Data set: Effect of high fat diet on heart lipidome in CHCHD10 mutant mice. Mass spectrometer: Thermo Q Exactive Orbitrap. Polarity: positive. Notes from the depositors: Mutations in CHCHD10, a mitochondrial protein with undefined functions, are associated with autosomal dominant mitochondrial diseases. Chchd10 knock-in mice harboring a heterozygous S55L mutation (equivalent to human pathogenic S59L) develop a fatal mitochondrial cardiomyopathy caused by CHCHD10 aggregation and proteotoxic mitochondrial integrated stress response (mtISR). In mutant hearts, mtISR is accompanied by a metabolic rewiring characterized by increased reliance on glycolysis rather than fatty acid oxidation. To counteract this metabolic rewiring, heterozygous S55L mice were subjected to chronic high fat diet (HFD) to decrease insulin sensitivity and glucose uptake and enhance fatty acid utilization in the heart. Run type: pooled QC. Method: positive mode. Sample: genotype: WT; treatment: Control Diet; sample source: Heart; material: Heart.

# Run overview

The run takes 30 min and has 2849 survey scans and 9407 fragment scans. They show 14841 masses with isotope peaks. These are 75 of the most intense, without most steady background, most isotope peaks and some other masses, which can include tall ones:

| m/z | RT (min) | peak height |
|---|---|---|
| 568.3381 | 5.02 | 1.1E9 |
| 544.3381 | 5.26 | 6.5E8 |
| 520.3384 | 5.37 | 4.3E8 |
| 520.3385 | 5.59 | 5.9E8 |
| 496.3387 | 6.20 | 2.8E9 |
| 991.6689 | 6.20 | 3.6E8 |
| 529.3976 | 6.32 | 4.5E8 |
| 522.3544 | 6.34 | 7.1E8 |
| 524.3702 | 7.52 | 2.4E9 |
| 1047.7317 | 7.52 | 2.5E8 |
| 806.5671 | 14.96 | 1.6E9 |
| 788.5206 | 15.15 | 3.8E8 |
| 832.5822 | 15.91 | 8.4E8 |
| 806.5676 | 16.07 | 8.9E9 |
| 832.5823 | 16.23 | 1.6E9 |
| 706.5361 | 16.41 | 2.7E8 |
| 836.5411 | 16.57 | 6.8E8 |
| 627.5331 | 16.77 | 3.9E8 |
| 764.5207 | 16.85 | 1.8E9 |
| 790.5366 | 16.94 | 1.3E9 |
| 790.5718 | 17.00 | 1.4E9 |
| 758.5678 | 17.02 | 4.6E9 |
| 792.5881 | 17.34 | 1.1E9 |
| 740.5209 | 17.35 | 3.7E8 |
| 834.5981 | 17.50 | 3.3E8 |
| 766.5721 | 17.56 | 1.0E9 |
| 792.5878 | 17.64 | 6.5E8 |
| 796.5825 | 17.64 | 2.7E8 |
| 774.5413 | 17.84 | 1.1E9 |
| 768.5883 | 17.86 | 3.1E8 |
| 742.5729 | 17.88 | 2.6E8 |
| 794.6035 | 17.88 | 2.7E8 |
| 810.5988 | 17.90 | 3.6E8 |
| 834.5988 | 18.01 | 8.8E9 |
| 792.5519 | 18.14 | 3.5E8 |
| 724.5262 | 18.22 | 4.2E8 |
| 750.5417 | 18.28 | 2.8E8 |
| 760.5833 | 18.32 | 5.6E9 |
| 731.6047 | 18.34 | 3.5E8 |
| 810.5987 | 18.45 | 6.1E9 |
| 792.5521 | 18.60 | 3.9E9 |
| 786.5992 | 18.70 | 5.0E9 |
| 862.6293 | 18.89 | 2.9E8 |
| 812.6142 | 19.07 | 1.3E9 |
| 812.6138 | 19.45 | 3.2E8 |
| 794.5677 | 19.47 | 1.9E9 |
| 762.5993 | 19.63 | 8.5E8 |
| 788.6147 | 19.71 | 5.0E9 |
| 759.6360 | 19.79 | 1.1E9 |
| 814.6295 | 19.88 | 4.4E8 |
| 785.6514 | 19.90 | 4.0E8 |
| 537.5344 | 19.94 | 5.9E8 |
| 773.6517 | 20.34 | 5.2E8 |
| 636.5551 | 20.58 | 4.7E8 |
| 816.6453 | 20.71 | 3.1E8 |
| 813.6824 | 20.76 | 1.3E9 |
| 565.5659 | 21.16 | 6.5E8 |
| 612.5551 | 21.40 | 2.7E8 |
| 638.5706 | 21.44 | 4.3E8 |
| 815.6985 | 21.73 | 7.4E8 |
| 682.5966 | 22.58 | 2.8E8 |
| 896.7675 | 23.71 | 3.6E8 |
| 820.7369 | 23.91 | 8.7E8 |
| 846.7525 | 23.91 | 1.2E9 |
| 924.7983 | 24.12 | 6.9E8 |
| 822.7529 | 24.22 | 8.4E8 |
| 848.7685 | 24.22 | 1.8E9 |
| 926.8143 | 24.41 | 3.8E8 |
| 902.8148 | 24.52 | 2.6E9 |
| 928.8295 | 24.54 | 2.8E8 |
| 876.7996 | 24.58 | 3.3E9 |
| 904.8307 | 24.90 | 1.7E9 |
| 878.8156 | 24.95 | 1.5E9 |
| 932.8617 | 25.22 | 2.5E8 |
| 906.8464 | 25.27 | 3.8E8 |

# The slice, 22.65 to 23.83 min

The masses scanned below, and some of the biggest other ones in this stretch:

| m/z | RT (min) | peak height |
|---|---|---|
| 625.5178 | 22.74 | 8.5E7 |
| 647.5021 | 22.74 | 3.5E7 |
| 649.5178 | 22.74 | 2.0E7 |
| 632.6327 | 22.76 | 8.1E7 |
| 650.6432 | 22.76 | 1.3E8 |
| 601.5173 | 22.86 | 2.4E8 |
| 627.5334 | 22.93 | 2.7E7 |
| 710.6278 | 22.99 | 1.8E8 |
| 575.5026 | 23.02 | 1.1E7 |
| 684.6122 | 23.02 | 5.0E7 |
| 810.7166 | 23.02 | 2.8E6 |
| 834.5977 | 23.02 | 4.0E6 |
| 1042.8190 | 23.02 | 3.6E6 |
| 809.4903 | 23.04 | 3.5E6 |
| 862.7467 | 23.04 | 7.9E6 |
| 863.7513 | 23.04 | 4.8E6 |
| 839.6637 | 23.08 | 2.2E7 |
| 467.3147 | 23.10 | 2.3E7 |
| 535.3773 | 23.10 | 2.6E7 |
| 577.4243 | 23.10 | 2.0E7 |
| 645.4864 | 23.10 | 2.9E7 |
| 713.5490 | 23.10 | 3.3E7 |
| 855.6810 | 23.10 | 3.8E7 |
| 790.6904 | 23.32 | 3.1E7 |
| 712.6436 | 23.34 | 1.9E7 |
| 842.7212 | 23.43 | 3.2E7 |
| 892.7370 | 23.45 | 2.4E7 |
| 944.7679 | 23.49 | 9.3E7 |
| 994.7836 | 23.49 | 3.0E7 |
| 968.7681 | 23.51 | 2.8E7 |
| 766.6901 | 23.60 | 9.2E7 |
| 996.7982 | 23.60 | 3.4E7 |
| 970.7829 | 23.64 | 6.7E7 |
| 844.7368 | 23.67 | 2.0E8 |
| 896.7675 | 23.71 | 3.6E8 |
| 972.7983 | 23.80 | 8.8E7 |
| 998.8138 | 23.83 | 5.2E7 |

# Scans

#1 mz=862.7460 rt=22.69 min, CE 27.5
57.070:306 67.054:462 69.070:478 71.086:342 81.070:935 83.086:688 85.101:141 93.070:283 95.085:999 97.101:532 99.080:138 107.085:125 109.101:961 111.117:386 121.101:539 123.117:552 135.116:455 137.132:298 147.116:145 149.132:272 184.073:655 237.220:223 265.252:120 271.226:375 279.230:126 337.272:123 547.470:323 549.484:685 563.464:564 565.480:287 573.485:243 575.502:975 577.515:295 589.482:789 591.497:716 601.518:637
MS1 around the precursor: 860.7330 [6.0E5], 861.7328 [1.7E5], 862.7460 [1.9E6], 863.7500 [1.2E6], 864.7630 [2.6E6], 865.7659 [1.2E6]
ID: Formula only (level 4): C53H96O7, [M+NH4]+.
Peaks: 601.518 C39H69O4+ | 591.497 C37H67O5+ | 589.482 C37H65O5+ | 575.502 C37H67O4+ | 573.485 C37H65O4+ | 565.480 C35H65O5+ | 563.464 C35H63O5+ | 547.470 C35H63O4+ | 279.230 C18H31O2+ | 271.226 C16H31O3+ | 265.252 C18H33O+ | 149.132 C11H17+ | 147.116 C11H15+ | 137.132 C10H17+ | 135.116 C10H15+ | 123.117 C9H15+ | 121.101 C9H13+ | 111.117 C8H15+ | 109.101 C8H13+ | 107.085 C8H11+ | 99.080 C6H11O+ | 97.101 C7H13+ | 95.085 C7H11+ | 93.070 C7H9+ | 85.101 C6H13+ | 83.086 C6H11+ | 81.070 C6H9+ | 71.086 C5H11+ | 69.070 C5H9+ | 67.054 C5H7+ | 57.070 C4H9+

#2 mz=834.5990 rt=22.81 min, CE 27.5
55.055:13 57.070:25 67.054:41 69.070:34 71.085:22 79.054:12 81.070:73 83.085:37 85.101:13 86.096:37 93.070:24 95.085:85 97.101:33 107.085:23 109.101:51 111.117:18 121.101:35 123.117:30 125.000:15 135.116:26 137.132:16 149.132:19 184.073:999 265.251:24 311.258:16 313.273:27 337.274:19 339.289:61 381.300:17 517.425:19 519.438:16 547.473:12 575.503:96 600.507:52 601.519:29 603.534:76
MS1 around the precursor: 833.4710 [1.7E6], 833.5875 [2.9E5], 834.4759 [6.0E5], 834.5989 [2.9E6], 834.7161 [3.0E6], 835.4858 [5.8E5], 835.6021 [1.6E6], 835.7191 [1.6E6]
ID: Likely the lipid PC 40:6 (C48H84NO8P, [M+H]+). The spectrum may be mixed.
Peaks: 603.534 C39H71O4+ | 575.503 C37H67O4+ | 339.289 C21H39O3+ | 109.101 C8H13+ | 95.085 C7H11+ | 81.070 C6H9+ | 67.054 C5H7+

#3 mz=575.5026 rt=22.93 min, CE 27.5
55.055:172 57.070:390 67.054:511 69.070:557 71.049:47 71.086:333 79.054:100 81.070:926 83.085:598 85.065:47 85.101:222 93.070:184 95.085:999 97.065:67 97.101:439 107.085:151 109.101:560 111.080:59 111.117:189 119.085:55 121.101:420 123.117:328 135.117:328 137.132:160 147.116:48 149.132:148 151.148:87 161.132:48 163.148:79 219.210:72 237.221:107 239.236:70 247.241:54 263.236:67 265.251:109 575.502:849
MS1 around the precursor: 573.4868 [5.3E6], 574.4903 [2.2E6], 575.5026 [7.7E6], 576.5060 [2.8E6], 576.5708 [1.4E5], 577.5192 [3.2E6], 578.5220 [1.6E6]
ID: The ion is C37H67O4+.
Peaks: 575.502 C37H67O4+ (precursor) | 265.251 C18H33O+ | 263.236 C18H31O+ | 247.241 C18H31+ | 239.236 C16H31O+ | 237.221 C16H29O+ | 219.210 C16H27+ | 163.148 C12H19+ | 161.132 C12H17+ | 151.148 C11H19+ | 149.132 C11H17+ | 147.116 C11H15+ | 137.132 C10H17+ | 135.117 C10H15+ | 123.117 C9H15+ | 121.101 C9H13+ | 119.085 C9H11+ | 111.117 C8H15+ | 111.080 C7H11O+ | 109.101 C8H13+ | 107.085 C8H11+ | 97.101 C7H13+ | 97.065 C6H9O+ | 95.085 C7H11+ | 93.070 C7H9+ | 85.101 C6H13+ | 85.065 C5H9O+ | 83.085 C6H11+ | 81.070 C6H9+ | 79.054 C6H7+ | 71.086 C5H11+ | 71.049 C4H7O+ | 69.070 C5H9+ | 67.054 C5H7+ | 57.070 C4H9+ | 55.055 C4H7+

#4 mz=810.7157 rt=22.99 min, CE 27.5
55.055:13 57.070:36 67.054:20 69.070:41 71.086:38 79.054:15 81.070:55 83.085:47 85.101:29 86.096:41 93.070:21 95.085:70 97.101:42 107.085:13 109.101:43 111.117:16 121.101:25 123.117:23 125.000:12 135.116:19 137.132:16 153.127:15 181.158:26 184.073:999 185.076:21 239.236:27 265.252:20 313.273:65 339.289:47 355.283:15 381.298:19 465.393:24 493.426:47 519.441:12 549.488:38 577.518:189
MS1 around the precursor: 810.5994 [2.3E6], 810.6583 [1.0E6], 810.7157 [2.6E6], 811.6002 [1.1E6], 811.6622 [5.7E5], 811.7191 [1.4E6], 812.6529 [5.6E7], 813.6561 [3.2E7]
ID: Low-mass fragments fit 95.085 C7H11+, 81.070 C6H9+. The spectrum may be mixed.

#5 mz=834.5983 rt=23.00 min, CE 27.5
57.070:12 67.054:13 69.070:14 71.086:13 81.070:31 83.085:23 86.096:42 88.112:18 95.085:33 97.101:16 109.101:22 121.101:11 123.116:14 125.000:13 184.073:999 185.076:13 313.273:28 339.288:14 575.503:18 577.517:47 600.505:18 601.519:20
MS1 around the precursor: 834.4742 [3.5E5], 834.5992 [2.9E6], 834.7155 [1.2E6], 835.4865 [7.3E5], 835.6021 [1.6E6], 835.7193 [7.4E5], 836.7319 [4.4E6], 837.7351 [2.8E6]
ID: Lipid: PC 40:6 (C48H84NO8P, [M+H]+). Sum composition; the individual chains are not resolved.
Peaks: 577.517 C37H69O4+ | 86.096 C5H12N+

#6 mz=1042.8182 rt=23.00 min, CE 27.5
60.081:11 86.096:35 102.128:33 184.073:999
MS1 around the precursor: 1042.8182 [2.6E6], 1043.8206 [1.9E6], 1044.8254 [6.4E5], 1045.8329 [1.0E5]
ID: Ion C63H113NO8P+, likely [M+H]+ of C63H112NO8P; structure open.

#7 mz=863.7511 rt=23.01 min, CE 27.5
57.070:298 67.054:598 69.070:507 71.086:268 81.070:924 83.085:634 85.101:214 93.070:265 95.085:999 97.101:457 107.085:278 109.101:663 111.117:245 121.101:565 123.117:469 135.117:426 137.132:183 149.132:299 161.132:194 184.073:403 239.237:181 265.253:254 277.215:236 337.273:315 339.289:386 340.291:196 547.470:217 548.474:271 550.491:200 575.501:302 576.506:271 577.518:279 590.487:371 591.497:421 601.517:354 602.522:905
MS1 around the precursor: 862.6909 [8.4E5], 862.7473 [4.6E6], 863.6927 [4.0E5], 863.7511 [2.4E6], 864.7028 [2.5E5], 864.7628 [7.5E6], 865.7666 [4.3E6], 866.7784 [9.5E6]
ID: Low-mass fragments fit 161.132 C12H17+, 149.132 C11H17+, 137.132 C10H17+, 135.117 C10H15+, 123.117 C9H15+, 121.101 C9H13+, 111.117 C8H15+, 109.101 C8H13+, 107.085 C8H11+, 97.101 C7H13+, 95.085 C7H11+, 93.070 C7H9+, 85.101 C6H13+, 83.085 C6H11+, 81.070 C6H9+, 71.086 C5H11+, 69.070 C5H9+, 67.054 C5H7+, 57.070 C4H9+.

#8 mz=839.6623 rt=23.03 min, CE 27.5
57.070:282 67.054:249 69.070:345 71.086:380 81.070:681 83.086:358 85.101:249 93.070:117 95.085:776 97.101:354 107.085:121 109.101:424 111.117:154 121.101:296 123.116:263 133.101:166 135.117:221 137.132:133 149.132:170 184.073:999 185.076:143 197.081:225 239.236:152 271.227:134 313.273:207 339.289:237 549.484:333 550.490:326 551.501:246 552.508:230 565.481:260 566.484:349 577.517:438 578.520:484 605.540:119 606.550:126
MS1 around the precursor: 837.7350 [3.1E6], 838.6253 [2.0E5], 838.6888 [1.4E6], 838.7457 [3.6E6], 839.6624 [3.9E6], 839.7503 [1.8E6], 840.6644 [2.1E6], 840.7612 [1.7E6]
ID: Low-mass fragments fit 149.132 C11H17+, 137.132 C10H17+, 135.117 C10H15+, 133.101 C10H13+, 123.116 C9H15+, 121.101 C9H13+, 111.117 C8H15+, 109.101 C8H13+, 107.085 C8H11+, 97.101 C7H13+, 95.085 C7H11+, 93.070 C7H9+, 85.101 C6H13+, 83.086 C6H11+, 81.070 C6H9+, 71.086 C5H11+, 69.070 C5H9+, 67.054 C5H7+, 57.070 C4H9+.

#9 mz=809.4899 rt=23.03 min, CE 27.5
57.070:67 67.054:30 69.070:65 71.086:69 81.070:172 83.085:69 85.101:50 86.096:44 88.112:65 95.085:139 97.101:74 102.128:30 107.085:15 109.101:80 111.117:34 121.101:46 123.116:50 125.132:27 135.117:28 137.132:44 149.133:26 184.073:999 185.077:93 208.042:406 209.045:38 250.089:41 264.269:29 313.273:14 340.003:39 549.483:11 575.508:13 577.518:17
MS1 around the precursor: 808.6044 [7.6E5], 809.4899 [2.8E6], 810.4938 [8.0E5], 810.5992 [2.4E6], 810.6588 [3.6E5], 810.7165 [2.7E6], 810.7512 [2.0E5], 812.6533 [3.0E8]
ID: Low-mass fragments fit 109.101 C8H13+, 97.101 C7H13+, 95.085 C7H11+, 88.112 C5H14N+, 83.085 C6H11+, 81.070 C6H9+, 71.086 C5H11+, 69.070 C5H9+, 57.070 C4H9+.

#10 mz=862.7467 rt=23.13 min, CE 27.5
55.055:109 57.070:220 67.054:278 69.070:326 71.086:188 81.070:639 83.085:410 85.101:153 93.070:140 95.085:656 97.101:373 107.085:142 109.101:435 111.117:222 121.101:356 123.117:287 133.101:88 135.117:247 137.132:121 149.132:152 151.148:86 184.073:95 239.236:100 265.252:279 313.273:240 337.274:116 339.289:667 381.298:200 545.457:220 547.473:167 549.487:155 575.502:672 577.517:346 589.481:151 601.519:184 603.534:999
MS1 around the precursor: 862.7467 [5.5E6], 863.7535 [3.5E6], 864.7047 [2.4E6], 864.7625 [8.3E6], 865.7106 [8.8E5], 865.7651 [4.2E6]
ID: Ion C53H100NO7+, likely [M+NH4]+ of C53H96O7; structure open.
Peaks: 603.534 C39H71O4+ | 601.519 C39H69O4+ | 589.481 C37H65O5+ | 577.517 C37H69O4+ | 575.502 C37H67O4+ | 549.487 C35H65O4+ | 547.473 C35H63O4+ | 545.457 C35H61O4+ | 381.298 C23H41O4+ | 339.289 C21H39O3+ | 337.274 C21H37O3+ | 313.273 C19H37O3+ | 265.252 C18H33O+ | 239.236 C16H31O+ | 151.148 C11H19+ | 149.132 C11H17+ | 137.132 C10H17+ | 135.117 C10H15+ | 133.101 C10H13+ | 123.117 C9H15+ | 121.101 C9H13+ | 111.117 C8H15+ | 109.101 C8H13+ | 107.085 C8H11+ | 97.101 C7H13+ | 95.085 C7H11+ | 93.070 C7H9+ | 85.101 C6H13+ | 83.085 C6H11+ | 81.070 C6H9+ | 71.086 C5H11+ | 69.070 C5H9+ | 67.054 C5H7+ | 57.070 C4H9+ | 55.055 C4H7+

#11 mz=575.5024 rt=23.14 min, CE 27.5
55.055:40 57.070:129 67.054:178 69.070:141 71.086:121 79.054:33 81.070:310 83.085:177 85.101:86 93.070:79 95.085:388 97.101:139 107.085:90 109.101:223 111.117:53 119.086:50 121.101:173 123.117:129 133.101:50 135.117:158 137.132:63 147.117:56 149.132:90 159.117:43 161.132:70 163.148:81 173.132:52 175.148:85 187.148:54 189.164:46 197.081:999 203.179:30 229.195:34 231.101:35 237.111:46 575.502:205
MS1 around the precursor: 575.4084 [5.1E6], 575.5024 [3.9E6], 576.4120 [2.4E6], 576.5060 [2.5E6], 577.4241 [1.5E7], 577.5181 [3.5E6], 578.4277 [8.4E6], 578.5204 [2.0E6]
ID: Tentative composition C37H67O4+. The spectrum may be mixed.
Peaks: 575.502 C37H67O4+ (precursor) | 237.111 C13H17O4+ | 197.081 C10H13O4+ | 189.164 C14H21+ | 187.148 C14H19+ | 175.148 C13H19+ | 173.132 C13H17+ | 163.148 C12H19+ | 161.132 C12H17+ | 159.117 C12H15+ | 149.132 C11H17+ | 147.117 C11H15+ | 137.132 C10H17+ | 135.117 C10H15+ | 133.101 C10H13+ | 123.117 C9H15+ | 121.101 C9H13+ | 119.086 C9H11+ | 111.117 C8H15+ | 109.101 C8H13+ | 107.085 C8H11+ | 97.101 C7H13+ | 95.085 C7H11+ | 93.070 C7H9+ | 85.101 C6H13+ | 83.085 C6H11+ | 81.070 C6H9+ | 71.086 C5H11+ | 69.070 C5H9+ | 67.054 C5H7+ | 57.070 C4H9+

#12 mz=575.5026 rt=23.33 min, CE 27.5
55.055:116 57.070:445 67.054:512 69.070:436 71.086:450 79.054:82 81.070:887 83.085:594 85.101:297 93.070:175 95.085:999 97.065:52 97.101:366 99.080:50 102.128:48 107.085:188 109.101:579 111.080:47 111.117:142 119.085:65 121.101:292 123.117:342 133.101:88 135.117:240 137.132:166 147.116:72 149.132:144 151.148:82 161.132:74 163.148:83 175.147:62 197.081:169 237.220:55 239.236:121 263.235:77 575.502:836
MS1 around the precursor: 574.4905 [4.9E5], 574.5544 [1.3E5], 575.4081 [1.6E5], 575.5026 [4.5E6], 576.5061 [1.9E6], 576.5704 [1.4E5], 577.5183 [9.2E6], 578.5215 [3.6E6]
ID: The ion is C37H67O4+.
Peaks: 575.502 C37H67O4+ (precursor) | 239.236 C16H31O+ | 237.220 C16H29O+ | 197.081 C10H13O4+ | 175.147 C13H19+ | 163.148 C12H19+ | 161.132 C12H17+ | 151.148 C11H19+ | 149.132 C11H17+ | 147.116 C11H15+ | 137.132 C10H17+ | 135.117 C10H15+ | 133.101 C10H13+ | 123.117 C9H15+ | 121.101 C9H13+ | 119.085 C9H11+ | 111.117 C8H15+ | 111.080 C7H11O+ | 109.101 C8H13+ | 107.085 C8H11+ | 99.080 C6H11O+ | 97.101 C7H13+ | 97.065 C6H9O+ | 95.085 C7H11+ | 93.070 C7H9+ | 85.101 C6H13+ | 83.085 C6H11+ | 81.070 C6H9+ | 79.054 C6H7+ | 71.086 C5H11+ | 69.070 C5H9+ | 67.054 C5H7+ | 57.070 C4H9+ | 55.055 C4H7+

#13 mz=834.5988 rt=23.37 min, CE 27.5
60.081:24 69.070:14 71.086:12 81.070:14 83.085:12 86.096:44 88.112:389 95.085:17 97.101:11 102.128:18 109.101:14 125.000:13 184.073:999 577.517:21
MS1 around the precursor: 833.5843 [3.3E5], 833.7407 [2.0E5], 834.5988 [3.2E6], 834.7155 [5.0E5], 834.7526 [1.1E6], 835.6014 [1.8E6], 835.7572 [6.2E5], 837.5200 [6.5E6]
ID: Fragments are those of a phosphatidylcholine. Mass fits PC 40:6, C48H84NO8P, as [M+H]+. Only the total of carbons and double bonds is known.
Peaks: 88.112 C5H14N+ | 86.096 C5H12N+

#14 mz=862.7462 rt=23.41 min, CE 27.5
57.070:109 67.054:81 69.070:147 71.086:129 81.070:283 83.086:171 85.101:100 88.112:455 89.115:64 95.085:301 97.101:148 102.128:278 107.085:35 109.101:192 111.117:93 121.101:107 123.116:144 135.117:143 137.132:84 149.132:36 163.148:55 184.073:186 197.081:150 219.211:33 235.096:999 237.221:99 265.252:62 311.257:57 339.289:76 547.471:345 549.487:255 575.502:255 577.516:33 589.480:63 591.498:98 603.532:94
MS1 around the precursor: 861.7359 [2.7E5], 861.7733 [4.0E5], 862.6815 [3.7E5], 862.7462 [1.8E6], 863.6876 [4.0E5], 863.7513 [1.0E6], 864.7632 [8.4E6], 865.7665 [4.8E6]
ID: Low-mass fragments fit 163.148 C12H19+, 137.132 C10H17+, 135.117 C10H15+, 123.116 C9H15+, 121.101 C9H13+, 111.117 C8H15+, 109.101 C8H13+, 102.128 C6H16N+, 97.101 C7H13+, 95.085 C7H11+, 88.112 C5H14N+, 85.101 C6H13+, 83.086 C6H11+, 81.070 C6H9+, 71.086 C5H11+, 69.070 C5H9+, 67.054 C5H7+, 57.070 C4H9+.

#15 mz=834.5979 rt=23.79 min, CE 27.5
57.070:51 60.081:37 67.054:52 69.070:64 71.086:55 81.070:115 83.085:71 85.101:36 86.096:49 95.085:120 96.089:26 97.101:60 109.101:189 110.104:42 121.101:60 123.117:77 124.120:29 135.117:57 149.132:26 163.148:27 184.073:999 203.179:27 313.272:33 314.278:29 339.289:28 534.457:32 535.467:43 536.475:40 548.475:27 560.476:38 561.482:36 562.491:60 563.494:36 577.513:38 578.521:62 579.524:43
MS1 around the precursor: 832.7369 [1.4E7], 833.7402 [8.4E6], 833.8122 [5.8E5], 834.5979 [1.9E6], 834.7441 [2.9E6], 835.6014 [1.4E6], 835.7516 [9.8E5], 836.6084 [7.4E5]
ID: Tentative composition C48H85NO8P+. Likely class: Glycerophospholipids. The spectrum may be mixed.
Peaks: 135.117 C10H15+ | 123.117 C9H15+ | 121.101 C9H13+ | 109.101 C8H13+ | 97.101 C7H13+ | 95.085 C7H11+ | 86.096 C5H12N+ | 83.085 C6H11+ | 81.070 C6H9+ | 71.086 C5H11+ | 69.070 C5H9+ | 67.054 C5H7+ | 57.070 C4H9+

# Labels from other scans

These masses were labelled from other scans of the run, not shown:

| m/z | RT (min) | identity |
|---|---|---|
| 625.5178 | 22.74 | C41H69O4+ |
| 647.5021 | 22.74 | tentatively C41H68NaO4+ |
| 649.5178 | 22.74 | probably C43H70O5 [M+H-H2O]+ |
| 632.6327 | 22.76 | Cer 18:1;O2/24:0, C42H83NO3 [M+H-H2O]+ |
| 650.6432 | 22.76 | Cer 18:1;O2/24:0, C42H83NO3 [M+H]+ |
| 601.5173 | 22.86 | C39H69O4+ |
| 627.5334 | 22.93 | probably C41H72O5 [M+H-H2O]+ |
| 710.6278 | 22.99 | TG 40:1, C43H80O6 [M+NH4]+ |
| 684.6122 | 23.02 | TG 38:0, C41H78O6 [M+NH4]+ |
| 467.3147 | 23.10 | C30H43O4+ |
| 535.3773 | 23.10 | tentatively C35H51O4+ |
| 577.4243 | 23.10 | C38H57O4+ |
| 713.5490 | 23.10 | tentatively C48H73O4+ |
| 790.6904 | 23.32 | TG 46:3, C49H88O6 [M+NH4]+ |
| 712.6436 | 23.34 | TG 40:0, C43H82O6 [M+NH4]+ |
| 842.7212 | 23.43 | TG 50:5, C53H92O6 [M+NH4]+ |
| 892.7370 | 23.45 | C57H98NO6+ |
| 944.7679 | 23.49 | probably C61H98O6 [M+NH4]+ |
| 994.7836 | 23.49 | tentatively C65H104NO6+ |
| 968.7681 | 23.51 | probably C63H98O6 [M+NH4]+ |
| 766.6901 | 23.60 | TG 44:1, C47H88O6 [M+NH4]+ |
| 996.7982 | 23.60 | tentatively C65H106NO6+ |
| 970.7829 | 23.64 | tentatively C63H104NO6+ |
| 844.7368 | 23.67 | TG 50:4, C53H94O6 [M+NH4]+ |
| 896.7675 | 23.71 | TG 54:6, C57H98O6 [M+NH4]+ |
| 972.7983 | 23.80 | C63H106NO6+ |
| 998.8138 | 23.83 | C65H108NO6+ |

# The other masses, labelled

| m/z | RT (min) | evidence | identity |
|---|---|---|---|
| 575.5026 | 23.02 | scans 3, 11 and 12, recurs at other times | C37H67O4+ (perhaps background, or a peak's tail) |
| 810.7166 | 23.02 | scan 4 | no label |
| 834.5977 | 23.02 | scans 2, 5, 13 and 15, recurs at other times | likely PC 40:6, C48H84NO8P [M+H]+ (the spectrum may be mixed) (perhaps background, or a peak's tail) |
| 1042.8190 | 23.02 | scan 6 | probably C63H112NO8P [M+H]+ |
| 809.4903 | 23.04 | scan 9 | no label |
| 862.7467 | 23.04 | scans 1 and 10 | probably C53H96O7 [M+NH4]+ |
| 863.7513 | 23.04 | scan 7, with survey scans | probably an isotope peak of 862.7467 |
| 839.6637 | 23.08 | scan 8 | no label |
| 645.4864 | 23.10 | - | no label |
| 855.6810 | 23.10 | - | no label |